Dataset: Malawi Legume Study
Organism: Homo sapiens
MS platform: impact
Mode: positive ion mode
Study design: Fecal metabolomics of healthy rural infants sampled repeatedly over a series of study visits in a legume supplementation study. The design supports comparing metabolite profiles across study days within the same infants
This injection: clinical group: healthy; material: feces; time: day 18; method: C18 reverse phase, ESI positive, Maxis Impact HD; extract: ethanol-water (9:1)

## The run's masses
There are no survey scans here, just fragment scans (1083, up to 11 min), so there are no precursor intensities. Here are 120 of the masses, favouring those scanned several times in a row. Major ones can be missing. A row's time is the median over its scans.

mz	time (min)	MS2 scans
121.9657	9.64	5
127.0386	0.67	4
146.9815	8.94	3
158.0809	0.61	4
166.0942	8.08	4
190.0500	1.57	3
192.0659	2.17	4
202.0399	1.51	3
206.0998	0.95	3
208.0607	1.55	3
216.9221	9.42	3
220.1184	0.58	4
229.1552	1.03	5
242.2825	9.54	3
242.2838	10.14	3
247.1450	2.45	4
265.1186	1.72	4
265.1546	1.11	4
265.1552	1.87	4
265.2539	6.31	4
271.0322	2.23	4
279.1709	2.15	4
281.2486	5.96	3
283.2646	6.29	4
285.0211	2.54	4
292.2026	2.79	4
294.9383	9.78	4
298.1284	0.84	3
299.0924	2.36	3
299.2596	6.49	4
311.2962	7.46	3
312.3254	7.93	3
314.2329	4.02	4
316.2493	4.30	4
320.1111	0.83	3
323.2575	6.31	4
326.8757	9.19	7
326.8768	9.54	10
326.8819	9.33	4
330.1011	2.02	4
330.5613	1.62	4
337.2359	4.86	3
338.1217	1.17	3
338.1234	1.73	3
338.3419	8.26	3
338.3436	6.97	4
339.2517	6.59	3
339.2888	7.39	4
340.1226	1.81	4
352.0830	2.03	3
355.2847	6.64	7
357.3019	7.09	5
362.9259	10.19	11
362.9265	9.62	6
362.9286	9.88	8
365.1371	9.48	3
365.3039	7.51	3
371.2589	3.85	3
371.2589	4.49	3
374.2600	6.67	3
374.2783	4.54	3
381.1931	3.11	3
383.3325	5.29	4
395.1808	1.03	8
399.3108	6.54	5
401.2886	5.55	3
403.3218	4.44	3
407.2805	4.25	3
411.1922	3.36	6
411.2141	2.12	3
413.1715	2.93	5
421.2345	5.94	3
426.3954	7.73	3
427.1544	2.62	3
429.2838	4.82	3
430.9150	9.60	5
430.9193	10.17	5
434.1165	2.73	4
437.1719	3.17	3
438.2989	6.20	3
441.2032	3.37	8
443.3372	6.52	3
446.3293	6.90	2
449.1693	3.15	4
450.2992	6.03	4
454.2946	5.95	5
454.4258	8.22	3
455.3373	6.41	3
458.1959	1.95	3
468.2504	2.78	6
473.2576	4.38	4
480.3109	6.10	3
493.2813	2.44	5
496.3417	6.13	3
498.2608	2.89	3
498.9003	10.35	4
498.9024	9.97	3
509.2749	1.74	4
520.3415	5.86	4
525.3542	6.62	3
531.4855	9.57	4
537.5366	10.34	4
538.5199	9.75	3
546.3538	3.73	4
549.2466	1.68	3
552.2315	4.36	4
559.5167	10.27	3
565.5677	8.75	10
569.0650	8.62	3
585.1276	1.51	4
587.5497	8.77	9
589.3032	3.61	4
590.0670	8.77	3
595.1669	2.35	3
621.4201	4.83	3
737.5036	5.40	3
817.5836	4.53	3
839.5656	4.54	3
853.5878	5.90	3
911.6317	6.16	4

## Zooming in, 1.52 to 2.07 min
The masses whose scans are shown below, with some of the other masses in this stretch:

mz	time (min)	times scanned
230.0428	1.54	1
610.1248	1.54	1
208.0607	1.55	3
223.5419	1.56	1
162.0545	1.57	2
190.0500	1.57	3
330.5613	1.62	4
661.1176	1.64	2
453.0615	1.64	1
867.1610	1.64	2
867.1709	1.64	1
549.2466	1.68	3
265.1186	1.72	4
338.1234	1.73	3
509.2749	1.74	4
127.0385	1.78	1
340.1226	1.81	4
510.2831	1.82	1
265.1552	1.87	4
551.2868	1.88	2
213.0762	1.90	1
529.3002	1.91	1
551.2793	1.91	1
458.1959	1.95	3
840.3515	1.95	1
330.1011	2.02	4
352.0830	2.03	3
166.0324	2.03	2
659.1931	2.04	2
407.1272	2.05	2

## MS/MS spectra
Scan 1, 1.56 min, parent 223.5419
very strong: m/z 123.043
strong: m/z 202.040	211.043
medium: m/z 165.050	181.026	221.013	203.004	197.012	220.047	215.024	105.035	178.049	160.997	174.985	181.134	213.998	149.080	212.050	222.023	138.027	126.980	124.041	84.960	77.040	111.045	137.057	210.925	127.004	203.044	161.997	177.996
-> Formula: undetermined. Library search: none.

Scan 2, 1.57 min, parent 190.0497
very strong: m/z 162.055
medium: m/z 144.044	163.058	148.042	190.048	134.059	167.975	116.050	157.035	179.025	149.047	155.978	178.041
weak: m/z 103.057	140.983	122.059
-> Mass differences fit CO to 162.055, CH2O2 to 144.044. [M+H]+ of C10H7NO3, probably Kynurenic acid, O=C(O)c1cc(=O)c2ccccc2[nH]1. (p = 0.74). Likely class: Quinolines and derivatives. This scan alone may not settle the call.
Structure candidates for C10H7NO3 [M+H]+, most likely first: Kynurenic acid, O=C(O)c1cc(=O)c2ccccc2[nH]1: 74%; 8-hydroxy-2-quinolinecarboxylic acid, O=C(O)c1ccc2cccc(O)c2n1: 5%; something else: 21%

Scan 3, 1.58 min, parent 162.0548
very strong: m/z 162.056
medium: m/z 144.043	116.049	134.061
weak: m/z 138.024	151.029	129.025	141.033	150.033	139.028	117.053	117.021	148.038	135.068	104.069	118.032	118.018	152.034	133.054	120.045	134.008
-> Mass differences fit H2O to 144.043, CO to 134.061, CH2O2 to 116.049. Composition C9H8NO2+; not identified further. This scan alone may not settle the call.

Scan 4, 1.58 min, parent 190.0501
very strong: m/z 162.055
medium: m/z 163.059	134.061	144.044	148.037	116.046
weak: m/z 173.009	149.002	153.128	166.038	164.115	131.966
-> Mass differences fit CO to 162.055. [M+H]+ of C10H7NO3, probably Kynurenic acid, O=C(O)c1cc(=O)c2ccccc2[nH]1. (p = 0.78).
Structure candidates for C10H7NO3 [M+H]+, most likely first: Kynurenic acid, O=C(O)c1cc(=O)c2ccccc2[nH]1: 78%; 8-hydroxy-2-quinolinecarboxylic acid, O=C(O)c1ccc2cccc(O)c2n1: 5%; something else: 17%

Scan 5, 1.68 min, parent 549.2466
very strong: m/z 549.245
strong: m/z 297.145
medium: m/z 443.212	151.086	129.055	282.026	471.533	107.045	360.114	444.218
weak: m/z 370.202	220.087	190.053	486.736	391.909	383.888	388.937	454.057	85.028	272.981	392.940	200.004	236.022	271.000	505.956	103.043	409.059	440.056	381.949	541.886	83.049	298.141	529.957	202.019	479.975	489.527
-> By mass alone: 85.028 C4H5O2+. Formula: undetermined. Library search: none.

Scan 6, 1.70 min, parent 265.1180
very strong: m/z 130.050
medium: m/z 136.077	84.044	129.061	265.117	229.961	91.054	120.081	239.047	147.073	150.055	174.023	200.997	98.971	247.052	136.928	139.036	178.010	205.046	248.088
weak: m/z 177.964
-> Tentatively Phenylacetylglutamine, NC(=O)CCC(NC(=O)Cc1ccccc1)C(=O)O (C13H16N2O4, [M+H]+). This scan alone may not settle the call. (p = 0.52).
Structure candidates for C13H16N2O4 [M+H]+, most likely first: Phenylacetylglutamine, NC(=O)CCC(NC(=O)Cc1ccccc1)C(=O)O: 52%; something else: 48%

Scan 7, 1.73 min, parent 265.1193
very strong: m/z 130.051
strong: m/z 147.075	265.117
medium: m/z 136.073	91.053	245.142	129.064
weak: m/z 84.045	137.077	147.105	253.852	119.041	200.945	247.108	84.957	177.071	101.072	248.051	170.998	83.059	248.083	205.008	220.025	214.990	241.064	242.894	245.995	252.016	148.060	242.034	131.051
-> Tentatively Phenylacetylglutamine, NC(=O)CCC(NC(=O)Cc1ccccc1)C(=O)O (C13H16N2O4, [M+H]+). This scan alone may not settle the call. (p = 0.52).
Structure candidates for C13H16N2O4 [M+H]+, most likely first: Phenylacetylglutamine, NC(=O)CCC(NC(=O)Cc1ccccc1)C(=O)O: 52%; something else: 48%

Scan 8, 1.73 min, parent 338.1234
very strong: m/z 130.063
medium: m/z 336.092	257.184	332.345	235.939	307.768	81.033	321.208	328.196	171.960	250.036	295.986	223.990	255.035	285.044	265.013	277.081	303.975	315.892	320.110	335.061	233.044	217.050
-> Tentative composition C16H20NO7+. This scan alone may not settle the call. (p = 0.75)

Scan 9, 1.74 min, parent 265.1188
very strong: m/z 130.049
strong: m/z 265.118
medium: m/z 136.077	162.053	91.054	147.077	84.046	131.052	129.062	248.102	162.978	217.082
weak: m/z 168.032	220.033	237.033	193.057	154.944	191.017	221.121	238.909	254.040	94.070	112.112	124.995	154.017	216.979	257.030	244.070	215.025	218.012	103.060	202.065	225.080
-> Mass differences fit C5H7NO3 to 136.077. Tentatively Phenylacetylglutamine, NC(=O)CCC(NC(=O)Cc1ccccc1)C(=O)O (C13H16N2O4, [M+H]+). (p = 0.56).
Structure candidates for C13H16N2O4 [M+H]+, most likely first: Phenylacetylglutamine, NC(=O)CCC(NC(=O)Cc1ccccc1)C(=O)O: 56%; something else: 44%

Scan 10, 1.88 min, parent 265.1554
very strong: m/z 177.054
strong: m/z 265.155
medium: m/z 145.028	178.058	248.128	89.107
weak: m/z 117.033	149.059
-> Putatively Feruloylputrescine (C14H20N2O3, [M+H]+): COc1cc(C=CC(=O)NCCCCN)ccc1O

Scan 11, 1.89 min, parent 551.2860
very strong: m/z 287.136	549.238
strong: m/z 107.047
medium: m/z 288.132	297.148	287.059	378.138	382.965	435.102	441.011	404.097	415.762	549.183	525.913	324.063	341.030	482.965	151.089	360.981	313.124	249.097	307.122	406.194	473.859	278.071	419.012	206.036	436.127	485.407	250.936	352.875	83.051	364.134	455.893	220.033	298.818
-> Elutes with scan 10, and together they fit one molecule, C14H20N2O3, as [M+H]+ there and [2M+Na]+ here. [2M+Na]+ of C14H20N2O3: Feruloylputrescine, COc1cc(C=CC(=O)NCCCCN)ccc1O. Another ion of the same compound would help confirm this. (p = 0.92)

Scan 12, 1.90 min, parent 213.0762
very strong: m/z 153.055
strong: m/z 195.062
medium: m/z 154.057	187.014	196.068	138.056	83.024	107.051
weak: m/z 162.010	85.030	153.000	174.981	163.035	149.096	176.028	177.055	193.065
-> Composition C10H13O5+; not identified further. (p = 0.94)

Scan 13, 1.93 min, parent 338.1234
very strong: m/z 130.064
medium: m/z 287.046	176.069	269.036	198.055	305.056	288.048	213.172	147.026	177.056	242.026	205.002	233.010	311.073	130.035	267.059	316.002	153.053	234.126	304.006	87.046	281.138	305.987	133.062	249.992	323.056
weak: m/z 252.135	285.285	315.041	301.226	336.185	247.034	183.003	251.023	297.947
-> Mass differences fit C6H10O5 to 176.069. Tentative composition C16H20NO7+. This scan alone may not settle the call.

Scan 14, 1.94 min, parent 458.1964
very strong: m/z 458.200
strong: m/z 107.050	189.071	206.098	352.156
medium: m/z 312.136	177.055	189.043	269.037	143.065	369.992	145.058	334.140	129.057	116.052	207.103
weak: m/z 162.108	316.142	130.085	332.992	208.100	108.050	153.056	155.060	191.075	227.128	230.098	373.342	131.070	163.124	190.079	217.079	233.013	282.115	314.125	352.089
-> Mass differences fit C6H10O4 to 312.136. By mass alone: 107.050 C7H7O+. Formula candidates: C20H32N3O7S+ 0.09. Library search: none.

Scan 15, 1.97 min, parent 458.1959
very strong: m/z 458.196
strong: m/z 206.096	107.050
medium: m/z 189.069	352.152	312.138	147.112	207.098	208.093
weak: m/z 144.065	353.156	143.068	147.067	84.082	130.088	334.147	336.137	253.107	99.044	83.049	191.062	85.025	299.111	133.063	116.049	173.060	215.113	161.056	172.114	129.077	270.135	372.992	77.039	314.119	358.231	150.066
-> Mass differences fit C6H10O4 to 312.138. By mass alone: 147.112 C6H15N2O2+, 144.065 C6H10NO3+, 107.050 C7H7O+, 84.082 C5H10N+. Formula candidates: C20H32N3O7S+ 0.09. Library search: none.

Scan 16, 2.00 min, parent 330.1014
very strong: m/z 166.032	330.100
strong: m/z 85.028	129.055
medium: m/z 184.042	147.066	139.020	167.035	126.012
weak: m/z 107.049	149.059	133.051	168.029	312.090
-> Mass differences fit C6H10O4 to 184.042. Tentative composition C14H20NO6S+. (p = 0.64)

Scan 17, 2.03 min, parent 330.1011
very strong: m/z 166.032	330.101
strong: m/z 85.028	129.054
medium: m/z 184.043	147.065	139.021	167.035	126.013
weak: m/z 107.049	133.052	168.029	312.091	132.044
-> Mass differences fit C6H10O4 to 184.043. Tentative composition C14H20NO6S+. (p = 0.64)

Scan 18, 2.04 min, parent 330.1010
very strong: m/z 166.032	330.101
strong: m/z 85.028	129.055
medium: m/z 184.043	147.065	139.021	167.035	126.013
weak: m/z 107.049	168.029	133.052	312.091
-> Mass differences fit C6H10O4 to 184.043. Tentative composition C14H20NO6S+. (p = 0.64)

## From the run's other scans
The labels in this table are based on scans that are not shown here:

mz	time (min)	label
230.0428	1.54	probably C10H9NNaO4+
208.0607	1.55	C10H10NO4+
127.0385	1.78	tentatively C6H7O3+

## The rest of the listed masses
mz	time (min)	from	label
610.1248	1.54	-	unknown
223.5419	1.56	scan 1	unknown
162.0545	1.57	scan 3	probably C9H8NO2+
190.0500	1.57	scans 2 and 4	likely Kynurenic acid, C10H7NO3 [M+H]+
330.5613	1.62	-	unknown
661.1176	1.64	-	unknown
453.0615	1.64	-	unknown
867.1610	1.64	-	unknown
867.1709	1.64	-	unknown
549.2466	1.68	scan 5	unknown
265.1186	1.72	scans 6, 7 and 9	tentatively Phenylacetylglutamine, C13H16N2O4 [M+H]+
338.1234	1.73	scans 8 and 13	tentatively C16H20NO7+
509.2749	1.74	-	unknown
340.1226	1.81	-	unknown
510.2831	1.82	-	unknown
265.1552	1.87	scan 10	putatively Feruloylputrescine, C14H20N2O3 [M+H]+
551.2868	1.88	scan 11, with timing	probably [2M+Na]+ of the molecule that gives 265.1552 (putatively Feruloylputrescine)
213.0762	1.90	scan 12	C10H13O5+
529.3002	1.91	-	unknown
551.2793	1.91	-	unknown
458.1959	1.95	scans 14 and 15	unknown
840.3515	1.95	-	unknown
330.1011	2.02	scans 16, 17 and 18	tentatively C14H20NO6S+
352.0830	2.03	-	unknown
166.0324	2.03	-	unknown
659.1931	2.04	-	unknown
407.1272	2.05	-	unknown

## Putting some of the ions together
- At 1.87 min, 2 masses probably come from one molecule, putatively Feruloylputrescine (C14H20N2O3): 265.1552 [M+H]+ and 551.2868 [2M+Na]+.